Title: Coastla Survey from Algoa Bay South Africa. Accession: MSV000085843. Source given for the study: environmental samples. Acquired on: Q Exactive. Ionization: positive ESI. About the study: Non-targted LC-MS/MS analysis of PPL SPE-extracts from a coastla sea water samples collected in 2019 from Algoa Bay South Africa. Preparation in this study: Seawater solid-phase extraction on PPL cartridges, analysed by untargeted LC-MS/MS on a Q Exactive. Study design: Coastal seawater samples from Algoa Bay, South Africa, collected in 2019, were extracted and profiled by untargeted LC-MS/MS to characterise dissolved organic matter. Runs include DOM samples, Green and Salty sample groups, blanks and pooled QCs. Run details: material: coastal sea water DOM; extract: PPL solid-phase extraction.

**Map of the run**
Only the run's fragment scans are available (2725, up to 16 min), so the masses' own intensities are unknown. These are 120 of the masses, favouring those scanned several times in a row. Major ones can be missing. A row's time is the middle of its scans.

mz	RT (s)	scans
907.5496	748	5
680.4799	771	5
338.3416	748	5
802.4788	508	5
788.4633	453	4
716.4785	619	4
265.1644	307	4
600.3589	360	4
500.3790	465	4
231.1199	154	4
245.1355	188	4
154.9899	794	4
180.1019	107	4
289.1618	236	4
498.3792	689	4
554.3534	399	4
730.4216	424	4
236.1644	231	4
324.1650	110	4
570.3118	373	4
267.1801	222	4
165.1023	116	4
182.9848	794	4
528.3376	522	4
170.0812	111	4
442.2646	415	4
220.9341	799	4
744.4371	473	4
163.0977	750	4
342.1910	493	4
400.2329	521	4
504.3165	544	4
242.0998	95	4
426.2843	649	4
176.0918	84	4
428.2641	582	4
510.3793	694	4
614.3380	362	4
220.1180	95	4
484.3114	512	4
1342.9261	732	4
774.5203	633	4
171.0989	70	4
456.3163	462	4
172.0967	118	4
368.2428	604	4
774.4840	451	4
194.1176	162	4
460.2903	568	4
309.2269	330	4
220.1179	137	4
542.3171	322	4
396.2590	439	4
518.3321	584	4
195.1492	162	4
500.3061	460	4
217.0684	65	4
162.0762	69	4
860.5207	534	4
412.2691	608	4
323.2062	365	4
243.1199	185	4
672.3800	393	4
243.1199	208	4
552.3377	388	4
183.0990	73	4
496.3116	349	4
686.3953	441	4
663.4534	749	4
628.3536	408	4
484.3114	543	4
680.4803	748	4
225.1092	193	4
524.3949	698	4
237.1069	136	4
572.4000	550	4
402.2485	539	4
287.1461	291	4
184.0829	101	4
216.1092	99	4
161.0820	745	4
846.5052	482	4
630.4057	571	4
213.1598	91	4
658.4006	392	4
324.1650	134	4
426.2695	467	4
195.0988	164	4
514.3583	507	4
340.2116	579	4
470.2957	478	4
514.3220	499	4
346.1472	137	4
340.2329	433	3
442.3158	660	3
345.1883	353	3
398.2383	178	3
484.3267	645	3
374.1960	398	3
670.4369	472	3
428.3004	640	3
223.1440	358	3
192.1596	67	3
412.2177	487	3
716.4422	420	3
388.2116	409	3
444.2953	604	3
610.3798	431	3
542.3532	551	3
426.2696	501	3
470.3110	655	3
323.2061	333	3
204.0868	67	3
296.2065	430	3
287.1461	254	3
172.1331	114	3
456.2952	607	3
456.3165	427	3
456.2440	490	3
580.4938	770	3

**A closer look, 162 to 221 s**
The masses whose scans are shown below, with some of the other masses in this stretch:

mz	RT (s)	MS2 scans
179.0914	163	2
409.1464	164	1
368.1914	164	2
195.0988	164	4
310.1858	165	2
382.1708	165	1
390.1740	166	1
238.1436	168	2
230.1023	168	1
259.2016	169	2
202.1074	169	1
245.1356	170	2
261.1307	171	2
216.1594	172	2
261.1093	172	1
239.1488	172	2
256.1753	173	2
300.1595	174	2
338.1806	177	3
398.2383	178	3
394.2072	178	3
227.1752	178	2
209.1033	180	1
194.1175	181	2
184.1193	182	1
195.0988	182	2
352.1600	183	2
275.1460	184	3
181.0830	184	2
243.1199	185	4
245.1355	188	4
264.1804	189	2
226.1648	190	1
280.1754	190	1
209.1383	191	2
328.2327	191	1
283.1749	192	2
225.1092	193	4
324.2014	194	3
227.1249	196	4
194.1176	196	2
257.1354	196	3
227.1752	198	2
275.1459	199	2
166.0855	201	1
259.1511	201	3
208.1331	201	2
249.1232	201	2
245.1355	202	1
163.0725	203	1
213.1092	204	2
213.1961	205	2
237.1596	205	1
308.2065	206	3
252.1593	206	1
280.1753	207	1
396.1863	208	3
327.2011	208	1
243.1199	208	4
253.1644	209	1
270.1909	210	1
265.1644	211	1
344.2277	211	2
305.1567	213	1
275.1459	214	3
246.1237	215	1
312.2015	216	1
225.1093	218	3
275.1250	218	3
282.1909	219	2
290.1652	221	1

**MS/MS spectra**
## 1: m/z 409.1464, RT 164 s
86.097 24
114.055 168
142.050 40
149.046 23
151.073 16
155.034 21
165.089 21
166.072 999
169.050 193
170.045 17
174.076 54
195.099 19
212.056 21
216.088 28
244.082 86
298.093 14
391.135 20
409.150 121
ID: Tentative formulas, best first: C16H21N6O7+, score 0.55. If right, neutral C16H20N6O7, [M+H]+. Assuming C16H21N6O7+: assigned ions: 244.082 C10H14NO6+, 174.076 C7H12NO4+, 169.050 C8H9O4+, 166.072 C6H8N5O+, 114.055 C5H8NO2+.

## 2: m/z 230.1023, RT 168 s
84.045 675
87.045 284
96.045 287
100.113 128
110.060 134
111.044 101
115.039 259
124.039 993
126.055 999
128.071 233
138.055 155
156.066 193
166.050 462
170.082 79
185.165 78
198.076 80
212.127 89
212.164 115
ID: Ion C10H16NO5+, likely [M+H]+ of C10H15NO5; structure open. Confidence 0.85.
Assigned peaks:
m/z 198.076 C9H12NO4+ loss of CH4O
m/z 170.082 C8H12NO3+ loss of C2H4O2
m/z 166.050 C8H8NO3+
m/z 156.066 C7H10NO3+ loss of C3H6O2
m/z 138.055 C7H8NO2+ loss of C3H8O3
m/z 128.071 C6H10NO2+
m/z 126.055 C6H8NO2+
m/z 124.039 C6H6NO2+
m/z 115.039 C5H7O3+
m/z 111.044 C6H7O2+
m/z 110.060 C6H8NO+
m/z 100.113 C6H14N+
m/z 96.045 C5H6NO+
m/z 87.045 C4H7O2+
m/z 84.045 C4H6NO+

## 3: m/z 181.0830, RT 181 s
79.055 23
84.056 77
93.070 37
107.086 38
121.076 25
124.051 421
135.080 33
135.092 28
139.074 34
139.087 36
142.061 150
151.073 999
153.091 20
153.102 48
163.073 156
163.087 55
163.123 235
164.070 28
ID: Losses from the precursor: H2O to 163.073, CH2O to 151.073. Tentative formulas, best first: C6H9N6O+, score 0.73. If right, neutral C6H8N6O, [M+H]+. Assuming C6H9N6O+: fragments: 163.073 C6H7N6+, 124.051 C5H6N3O+, 84.056 C3H6N3+.

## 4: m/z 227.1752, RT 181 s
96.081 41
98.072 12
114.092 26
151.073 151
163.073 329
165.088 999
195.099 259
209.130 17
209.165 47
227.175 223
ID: Best ion formula, uncertain: C12H23N2O2+. This scan alone may not settle the call. Much of the strong signal is not assigned to this ion.

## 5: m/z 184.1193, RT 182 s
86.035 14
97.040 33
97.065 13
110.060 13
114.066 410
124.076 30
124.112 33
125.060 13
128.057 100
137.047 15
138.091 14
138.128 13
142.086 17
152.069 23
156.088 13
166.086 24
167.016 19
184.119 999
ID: Tentatively Simazine-2-hydroxy, CCNc1nc(O)nc(NCC)n1 (C7H13N5O, [M+H]+). Confidence 0.53. Likely class: Triazines.
Structure candidates for C7H13N5O [M+H]+, most likely first:
0.53 Simazine-2-hydroxy, CCNc1nc(O)nc(NCC)n1
0.47 not listed
Assigned peaks:
m/z 184.119 C7H14N5O+ precursor
m/z 114.066 C4H8N3O+ loss of C3H6N2
m/z 97.040 C4H5N2O+ loss of C3H9N3

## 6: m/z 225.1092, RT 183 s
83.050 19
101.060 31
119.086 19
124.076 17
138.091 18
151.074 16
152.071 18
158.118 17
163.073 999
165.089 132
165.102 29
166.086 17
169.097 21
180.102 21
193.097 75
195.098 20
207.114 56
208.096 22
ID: Losses from the precursor: C2H4O2 to 165.089.

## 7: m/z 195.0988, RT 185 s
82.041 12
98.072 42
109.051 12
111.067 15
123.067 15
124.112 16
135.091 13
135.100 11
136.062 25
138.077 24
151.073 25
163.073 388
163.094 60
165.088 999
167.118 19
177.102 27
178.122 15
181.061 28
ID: Best ion formula, uncertain: C9H16NaO3+. The call may need more than this one scan. Confidence 0.59.
Assigned peaks:
m/z 165.088 C8H14NaO2+ loss of CH2O
m/z 163.073 C8H12NaO2+ loss of CH4O

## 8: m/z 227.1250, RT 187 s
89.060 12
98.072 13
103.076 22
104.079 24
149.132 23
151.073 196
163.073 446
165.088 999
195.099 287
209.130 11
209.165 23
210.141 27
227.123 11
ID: Best ion formula, uncertain: C8H15N6O2+. Another ion of the same compound would help confirm this. Confidence 0.66.
Assigned peaks:
m/z 227.123 C8H15N6O2+ precursor
m/z 195.099 C7H11N6O+ loss of CH4O
m/z 165.088 C6H9N6+ loss of C2H6O2
m/z 163.073 C6H7N6+

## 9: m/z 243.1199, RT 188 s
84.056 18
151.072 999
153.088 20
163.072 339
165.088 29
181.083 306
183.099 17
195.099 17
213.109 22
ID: Best ion formula, uncertain: C8H15N6O3+. Confidence 0.61.
Assigned peaks:
m/z 181.083 C6H9N6O+ loss of C2H6O2
m/z 163.072 C6H7N6+

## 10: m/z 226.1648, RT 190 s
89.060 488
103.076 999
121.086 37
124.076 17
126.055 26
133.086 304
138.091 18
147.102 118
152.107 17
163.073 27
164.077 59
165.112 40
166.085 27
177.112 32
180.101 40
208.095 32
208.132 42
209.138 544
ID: [M+NH4]+ of C9H20O5, probably COCCOCCOCCOCCO. Confidence 0.70. Likely class: Organooxygen compounds.
Structure candidates for C9H20O5 [M+NH4]+, most likely first:
0.70 COCCOCCOCCOCCO
0.30 not listed
Assigned peaks:
m/z 209.138 C9H21O5+ loss of NH3
m/z 147.102 C7H15O3+
m/z 133.086 C6H13O3+
m/z 103.076 C5H11O2+
m/z 89.060 C4H9O2+

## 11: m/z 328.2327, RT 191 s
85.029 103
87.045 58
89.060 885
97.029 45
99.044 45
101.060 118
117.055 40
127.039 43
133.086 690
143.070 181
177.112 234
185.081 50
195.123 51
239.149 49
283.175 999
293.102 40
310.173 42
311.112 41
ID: Tentatively CCOCCOCCOCCOCCOCCOCCO (C14H30O7, [M+NH4]+). Confidence 0.59. Likely class: Organooxygen compounds.
Structure candidates for C14H30O7 [M+NH4]+, most likely first:
0.59 CCOCCOCCOCCOCCOCCOCCO
0.41 not listed
Assigned peaks:
m/z 283.175 C12H27O7+ loss of C2H7N
m/z 239.149 C10H23O6+ loss of C4H11NO
m/z 195.123 C8H19O5+
m/z 177.112 C8H17O4+
m/z 143.070 C7H11O3+
m/z 133.086 C6H13O3+
m/z 127.039 C6H7O3+
m/z 117.055 C5H9O3+
m/z 101.060 C5H9O2+
m/z 99.044 C5H7O2+
m/z 97.029 C5H5O2+
m/z 89.060 C4H9O2+
m/z 87.045 C4H7O2+
m/z 85.029 C4H5O2+

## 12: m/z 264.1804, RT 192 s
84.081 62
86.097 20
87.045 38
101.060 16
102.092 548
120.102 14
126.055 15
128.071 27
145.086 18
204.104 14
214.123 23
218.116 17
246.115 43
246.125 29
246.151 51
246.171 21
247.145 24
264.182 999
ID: Tentative formulas, best first: C12H26NO5+, score 0.79. Assuming C12H26NO5+: peaks explained: 128.071 C6H10NO2+, 102.092 C5H12NO+, 87.045 C4H7O2+, 84.081 C5H10N+.

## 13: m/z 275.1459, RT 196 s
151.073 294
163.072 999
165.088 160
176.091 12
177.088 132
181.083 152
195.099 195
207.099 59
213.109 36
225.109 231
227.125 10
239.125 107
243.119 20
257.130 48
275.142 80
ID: Best ion formula, uncertain: C9H19N6O4+. Confidence 0.61.
Structure candidates for C9H18N6O4 [M+H]+, most likely first:
0.09 COCN(CO)c1nc(N)nc(N(CO)COC)n1 (in silico)
0.07 COCN(COC)c1nc(N)nc(N(CO)CO)n1
0.04 COCNc1nc(NCOC)nc(N(CO)CO)n1
0.80 not listed
Assigned peaks:
m/z 239.125 C9H15N6O2+ loss of 2 H2O
m/z 225.109 C8H13N6O2+
m/z 207.099 C8H11N6O+
m/z 195.099 C7H11N6O+
m/z 181.083 C6H9N6O+
m/z 177.088 C7H9N6+
m/z 163.072 C6H7N6+

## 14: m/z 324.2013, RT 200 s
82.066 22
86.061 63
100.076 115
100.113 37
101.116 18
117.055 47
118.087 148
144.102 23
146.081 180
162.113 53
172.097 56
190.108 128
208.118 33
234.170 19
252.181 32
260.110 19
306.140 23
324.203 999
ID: Best ion formula, uncertain: C14H30NO7+. Confidence 0.82.
Assigned peaks:
m/z 324.203 C14H30NO7+ precursor
m/z 252.181 C11H26NO5+ loss of C3H4O2
m/z 234.170 C11H24NO4+ loss of C3H6O3
m/z 208.118 C8H18NO5+
m/z 190.108 C8H16NO4+
m/z 172.097 C8H14NO3+
m/z 162.113 C7H16NO3+
m/z 146.081 C6H12NO3+
m/z 144.102 C7H14NO2+
m/z 118.087 C5H12NO2+
m/z 117.055 C5H9O3+
m/z 100.113 C6H14N+
m/z 100.076 C5H10NO+
m/z 86.061 C4H8NO+
m/z 82.066 C5H8N+

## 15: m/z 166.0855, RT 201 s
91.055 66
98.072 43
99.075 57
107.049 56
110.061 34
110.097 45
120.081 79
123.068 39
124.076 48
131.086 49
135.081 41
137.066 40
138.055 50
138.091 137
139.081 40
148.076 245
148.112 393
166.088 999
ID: Losses from the precursor: H2O to 148.076, CO to 138.091, CH2O2 to 120.081, C2H5NO2 to 91.055. Small ions: 138.091 C8H12NO+, 138.055 C7H8NO2+, 135.081 C9H11O+, 124.076 C7H10NO+, 120.081 C8H10N+, 110.097 C7H12N+, 107.049 C7H7O+, 98.072 C4H8N3+, 91.055 C7H7+. Often a marker: 120.081 (phenylalanine immonium), 91.055 (benzyl or tropylium); isomers are possible.

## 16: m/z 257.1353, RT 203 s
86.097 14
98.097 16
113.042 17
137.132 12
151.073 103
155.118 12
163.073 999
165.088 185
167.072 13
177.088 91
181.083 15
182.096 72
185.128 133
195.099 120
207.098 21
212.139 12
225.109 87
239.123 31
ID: Unassigned.

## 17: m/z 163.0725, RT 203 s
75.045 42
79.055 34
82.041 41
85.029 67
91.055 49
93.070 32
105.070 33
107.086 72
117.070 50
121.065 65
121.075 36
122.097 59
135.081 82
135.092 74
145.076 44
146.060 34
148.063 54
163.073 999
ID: Small ions: 121.065 C8H9O+, 107.086 C8H11+, 91.055 C7H7+, 79.055 C6H7+. Often a marker: 91.055 (benzyl or tropylium); isomers are possible.

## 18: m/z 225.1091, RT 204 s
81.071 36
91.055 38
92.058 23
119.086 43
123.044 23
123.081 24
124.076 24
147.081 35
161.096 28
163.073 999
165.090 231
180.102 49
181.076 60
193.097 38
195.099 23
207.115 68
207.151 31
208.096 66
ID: Unassigned.

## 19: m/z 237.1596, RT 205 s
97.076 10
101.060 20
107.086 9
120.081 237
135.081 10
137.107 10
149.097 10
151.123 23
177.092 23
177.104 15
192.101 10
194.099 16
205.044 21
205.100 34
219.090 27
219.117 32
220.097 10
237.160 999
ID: Best ion formula, uncertain: C13H21N2O2+. Confidence 0.59.
Assigned peaks:
m/z 237.160 C13H21N2O2+ precursor
m/z 192.101 C11H14NO2+ loss of C2H7N
m/z 151.123 C9H15N2+ loss of C4H6O2
m/z 149.097 C10H13O+ loss of C3H8N2O
m/z 137.107 C8H13N2+
m/z 135.081 C9H11O+
m/z 120.081 C8H10N+
m/z 101.060 C5H9O2+
m/z 97.076 C5H9N2+

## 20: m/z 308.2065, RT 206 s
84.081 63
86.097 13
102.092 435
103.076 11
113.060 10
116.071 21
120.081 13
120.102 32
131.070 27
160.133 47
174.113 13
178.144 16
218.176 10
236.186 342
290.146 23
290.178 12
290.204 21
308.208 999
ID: Best ion formula, uncertain: C14H30NO6+. Confidence 0.53.
Assigned peaks:
m/z 308.208 C14H30NO6+ precursor
m/z 236.186 C11H26NO4+ loss of C3H4O2
m/z 160.133 C8H18NO2+
m/z 131.070 C6H11O3+
m/z 120.102 C5H14NO2+
m/z 116.071 C5H10NO2+
m/z 102.092 C5H12NO+
m/z 84.081 C5H10N+

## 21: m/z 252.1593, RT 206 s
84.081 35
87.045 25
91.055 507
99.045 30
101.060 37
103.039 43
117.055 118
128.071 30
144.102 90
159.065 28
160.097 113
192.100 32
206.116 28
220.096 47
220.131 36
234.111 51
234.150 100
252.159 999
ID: Ion C14H22NO3+, likely [M+H]+ of C14H21NO3; structure open. Confidence 0.85.
Assigned peaks:
m/z 252.159 C14H22NO3+ precursor
m/z 234.150 C14H20NO2+ loss of H2O
m/z 160.097 C7H14NO3+ loss of C7H8
m/z 144.102 C7H14NO2+
m/z 128.071 C6H10NO2+
m/z 117.055 C5H9O3+
m/z 103.039 C4H7O3+
m/z 101.060 C5H9O2+
m/z 99.045 C5H7O2+
m/z 91.055 C7H7+
m/z 87.045 C4H7O2+
m/z 84.081 C5H10N+

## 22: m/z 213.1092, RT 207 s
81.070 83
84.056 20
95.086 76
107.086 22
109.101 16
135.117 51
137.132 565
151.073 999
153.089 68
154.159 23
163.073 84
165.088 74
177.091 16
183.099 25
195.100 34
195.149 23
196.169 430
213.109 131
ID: Unknown.

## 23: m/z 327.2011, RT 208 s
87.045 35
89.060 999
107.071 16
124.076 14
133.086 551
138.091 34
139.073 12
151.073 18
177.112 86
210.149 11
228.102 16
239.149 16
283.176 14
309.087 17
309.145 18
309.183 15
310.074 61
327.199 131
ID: Tentatively heptaethylene glycol, OCCOCCOCCOCCOCCOCCOCCO or a related isomer (C14H30O8, [M+H]+). Confidence 0.68.
Structure candidates for C14H30O8 [M+H]+, most likely first:
0.13 heptaethylene glycol, OCCOCCOCCOCCOCCOCCOCCO
0.87 not listed
Assigned peaks:
m/z 327.199 C14H31O8+ precursor
m/z 177.112 C8H17O4+
m/z 133.086 C6H13O3+
m/z 89.060 C4H9O2+

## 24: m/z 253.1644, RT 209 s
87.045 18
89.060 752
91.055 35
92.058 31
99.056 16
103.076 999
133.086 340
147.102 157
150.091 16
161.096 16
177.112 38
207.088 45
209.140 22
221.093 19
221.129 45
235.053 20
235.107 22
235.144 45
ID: Tentatively 2,5,8,11,14-Pentaoxahexadecan-16-ol, COCCOCCOCCOCCOCCO or a related isomer (C11H24O6, [M+H]+). Confidence 0.55. Likely class: Organooxygen compounds.
Structure candidates for C11H24O6 [M+H]+, most likely first:
0.21 2,5,8,11,14-Pentaoxahexadecan-16-ol, COCCOCCOCCOCCOCCO
0.79 not listed
Assigned peaks:
m/z 147.102 C7H15O3+
m/z 133.086 C6H13O3+
m/z 103.076 C5H11O2+
m/z 89.060 C4H9O2+

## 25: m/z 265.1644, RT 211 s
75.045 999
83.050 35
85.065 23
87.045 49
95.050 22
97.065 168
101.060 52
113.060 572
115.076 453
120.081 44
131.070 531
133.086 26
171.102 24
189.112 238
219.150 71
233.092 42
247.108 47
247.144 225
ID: Small ions: 131.070 C6H11O3+, 115.076 C6H11O2+, 101.060 C5H9O2+, 97.065 C6H9O+.

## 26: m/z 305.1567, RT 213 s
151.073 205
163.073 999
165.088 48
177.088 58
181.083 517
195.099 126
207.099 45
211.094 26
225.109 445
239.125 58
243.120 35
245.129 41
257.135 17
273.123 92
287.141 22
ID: [M+Na]+ of C12H26O7, probably Hexaethylene glycol, OCCOCCOCCOCCOCCOCCO. Confidence 0.75. Likely class: Organooxygen compounds. Another ion of the same compound would help confirm this.

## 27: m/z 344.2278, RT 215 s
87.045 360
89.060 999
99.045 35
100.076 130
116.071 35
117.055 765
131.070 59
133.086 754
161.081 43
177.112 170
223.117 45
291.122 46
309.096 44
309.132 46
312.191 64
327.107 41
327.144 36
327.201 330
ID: Comes out with scan 23, and the two masses fit one molecule, C14H30O8, as [M+H]+ there and [M+NH4]+ here. [M+NH4]+ of C14H30O8, probably heptaethylene glycol, OCCOCCOCCOCCOCCOCCOCCO. Confidence 0.88. Likely class: Organooxygen compounds.
Structure candidates for C14H30O8 [M+NH4]+, most likely first:
0.88 heptaethylene glycol, OCCOCCOCCOCCOCCOCCOCCO
0.12 not listed
Assigned peaks:
m/z 327.201 C14H31O8+ loss of NH3
m/z 177.112 C8H17O4+
m/z 161.081 C7H13O4+
m/z 133.086 C6H13O3+
m/z 131.070 C6H11O3+
m/z 117.055 C5H9O3+
m/z 89.060 C4H9O2+
m/z 87.045 C4H7O2+

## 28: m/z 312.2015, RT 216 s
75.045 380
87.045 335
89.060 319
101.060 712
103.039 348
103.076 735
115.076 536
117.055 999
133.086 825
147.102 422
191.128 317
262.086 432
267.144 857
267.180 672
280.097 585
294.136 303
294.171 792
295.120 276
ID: Ion C13H30NO7+, likely [M+NH4]+ of C13H26O7; structure open. This scan alone may not settle the call. Confidence 0.82.
Assigned peaks:
m/z 267.180 C12H27O6+ loss of CH3NO
m/z 267.144 C11H23O7+ loss of C2H7N
m/z 191.128 C9H19O4+
m/z 147.102 C7H15O3+
m/z 133.086 C6H13O3+
m/z 117.055 C5H9O3+
m/z 115.076 C6H11O2+
m/z 103.076 C5H11O2+
m/z 103.039 C4H7O3+
m/z 101.060 C5H9O2+
m/z 89.060 C4H9O2+
m/z 87.045 C4H7O2+
m/z 75.045 C3H7O2+

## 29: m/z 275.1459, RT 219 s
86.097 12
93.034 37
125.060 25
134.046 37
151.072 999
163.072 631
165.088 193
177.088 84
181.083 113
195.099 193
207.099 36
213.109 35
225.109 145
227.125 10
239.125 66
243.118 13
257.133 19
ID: Elutes with scan 24, and the two masses fit one molecule, C11H24O6, as [M+H]+ there and [M+Na]+ here. From this scan alone: Best ion formula, uncertain: C9H19N6O4+. Confidence 0.61.
Structure candidates for C9H18N6O4 [M+H]+, most likely first:
0.09 COCN(CO)c1nc(N)nc(N(CO)COC)n1 (in silico)
0.07 COCN(COC)c1nc(N)nc(N(CO)CO)n1
0.04 COCNc1nc(NCOC)nc(N(CO)CO)n1
0.80 not listed
Assigned peaks:
m/z 239.125 C9H15N6O2+ loss of 2 H2O
m/z 225.109 C8H13N6O2+
m/z 195.099 C7H11N6O+
m/z 181.083 C6H9N6O+
m/z 177.088 C7H9N6+
m/z 165.088 C6H9N6+

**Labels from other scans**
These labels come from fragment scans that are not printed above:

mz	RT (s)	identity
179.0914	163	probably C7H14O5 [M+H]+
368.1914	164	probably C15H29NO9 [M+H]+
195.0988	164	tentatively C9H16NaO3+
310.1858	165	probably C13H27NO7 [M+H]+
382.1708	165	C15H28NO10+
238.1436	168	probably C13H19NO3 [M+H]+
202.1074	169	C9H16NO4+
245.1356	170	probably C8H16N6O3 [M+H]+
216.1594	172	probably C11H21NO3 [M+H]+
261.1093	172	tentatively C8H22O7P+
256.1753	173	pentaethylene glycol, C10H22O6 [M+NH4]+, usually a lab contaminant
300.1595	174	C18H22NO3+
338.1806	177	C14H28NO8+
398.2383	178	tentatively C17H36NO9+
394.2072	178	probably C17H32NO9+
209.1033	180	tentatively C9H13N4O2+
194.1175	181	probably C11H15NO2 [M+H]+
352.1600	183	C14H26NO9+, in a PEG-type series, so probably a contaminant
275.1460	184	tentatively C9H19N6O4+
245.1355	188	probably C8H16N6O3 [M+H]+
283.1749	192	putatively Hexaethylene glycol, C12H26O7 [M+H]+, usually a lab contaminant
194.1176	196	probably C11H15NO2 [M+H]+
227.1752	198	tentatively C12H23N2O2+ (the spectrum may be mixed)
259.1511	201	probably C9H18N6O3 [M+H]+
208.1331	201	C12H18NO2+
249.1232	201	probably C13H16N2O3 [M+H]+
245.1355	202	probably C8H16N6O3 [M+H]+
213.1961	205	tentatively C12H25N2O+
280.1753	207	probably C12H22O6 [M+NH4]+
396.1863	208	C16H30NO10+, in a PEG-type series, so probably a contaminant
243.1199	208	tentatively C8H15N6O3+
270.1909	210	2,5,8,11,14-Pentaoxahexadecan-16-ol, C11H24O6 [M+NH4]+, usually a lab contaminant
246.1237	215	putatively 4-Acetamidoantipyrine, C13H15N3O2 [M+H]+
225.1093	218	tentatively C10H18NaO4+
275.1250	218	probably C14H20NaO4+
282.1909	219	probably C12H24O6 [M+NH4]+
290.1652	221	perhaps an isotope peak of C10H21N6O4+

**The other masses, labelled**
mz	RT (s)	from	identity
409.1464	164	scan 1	unlabelled
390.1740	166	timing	probably [M+Na]+ of the molecule that gives 368.1914 (C15H29NO9)
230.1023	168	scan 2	probably C10H15NO5 [M+H]+
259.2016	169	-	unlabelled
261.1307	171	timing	probably [M+Na]+ of the molecule that gives 256.1753 (pentaethylene glycol), usually a lab contaminant
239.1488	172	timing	probably [M+H]+ of the molecule that gives 256.1753 (pentaethylene glycol), usually a lab contaminant
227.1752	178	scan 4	tentatively C12H23N2O2+ (the spectrum may be mixed)
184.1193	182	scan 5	tentatively Simazine-2-hydroxy, C7H13N5O [M+H]+
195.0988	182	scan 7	tentatively C9H16NaO3+
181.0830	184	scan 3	unlabelled
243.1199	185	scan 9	tentatively C8H15N6O3+
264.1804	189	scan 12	unlabelled
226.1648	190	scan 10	likely COCCOCCOCCOCCO, C9H20O5 [M+NH4]+, usually a lab contaminant
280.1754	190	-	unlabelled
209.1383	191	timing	probably [M+H]+ of the molecule that gives 226.1648 (likely COCCOCCOCCOCCO), usually a lab contaminant
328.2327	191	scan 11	tentatively CCOCCOCCOCCOCCOCCOCCO, C14H30O7 [M+NH4]+, usually a lab contaminant
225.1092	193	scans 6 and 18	unlabelled
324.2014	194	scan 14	tentatively C14H30NO7+
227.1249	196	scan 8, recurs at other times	tentatively C8H15N6O2+ (perhaps background, or a peak's tail)
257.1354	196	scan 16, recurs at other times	unlabelled (perhaps background, or a peak's tail)
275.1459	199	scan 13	tentatively C9H19N6O4+
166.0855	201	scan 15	unlabelled
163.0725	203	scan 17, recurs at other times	unlabelled (perhaps background, or a peak's tail)
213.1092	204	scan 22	unlabelled
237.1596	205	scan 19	tentatively C13H21N2O2+
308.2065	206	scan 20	tentatively C14H30NO6+
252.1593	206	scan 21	probably C14H21NO3 [M+H]+
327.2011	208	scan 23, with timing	probably [M+H]+ of the molecule that gives 344.2277 (likely heptaethylene glycol), usually a lab contaminant
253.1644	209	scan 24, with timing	probably [M+H]+ of the molecule that gives 270.1909 (2,5,8,11,14-Pentaoxahexadecan-16-ol), usually a lab contaminant
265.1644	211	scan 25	unlabelled
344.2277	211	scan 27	likely heptaethylene glycol, C14H30O8 [M+NH4]+, usually a lab contaminant
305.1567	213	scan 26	likely Hexaethylene glycol, C12H26O7 [M+Na]+, usually a lab contaminant
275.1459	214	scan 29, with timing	tentatively C9H19N6O4+, though it may just be [M+Na]+ of the molecule that gives 270.1909 (2,5,8,11,14-Pentaoxahexadecan-16-ol), usually a lab contaminant
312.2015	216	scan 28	probably C13H26O7 [M+NH4]+

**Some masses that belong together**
- At 164 s, 2 masses probably come from one molecule, C15H29NO9: 368.1914 [M+H]+ and 390.1740 [M+Na]+.
- At 173 s, 3 masses probably come from one molecule, pentaethylene glycol (C10H22O6), usually a lab contaminant: 256.1753 [M+NH4]+, 239.1488 [M+H]+ and 261.1307 [M+Na]+.
- At 190 s, 2 masses probably come from one molecule, likely COCCOCCOCCOCCO (C9H20O5), usually a lab contaminant: 226.1648 [M+NH4]+ and 209.1383 [M+H]+.
- At 210 s, 2 masses probably come from one molecule, 2,5,8,11,14-Pentaoxahexadecan-16-ol (C11H24O6), usually a lab contaminant: 270.1909 [M+NH4]+ and 253.1644 [M+H]+.
- At 211 s, 2 masses probably come from one molecule, likely heptaethylene glycol (C14H30O8), usually a lab contaminant: 344.2277 [M+NH4]+ and 327.2011 [M+H]+.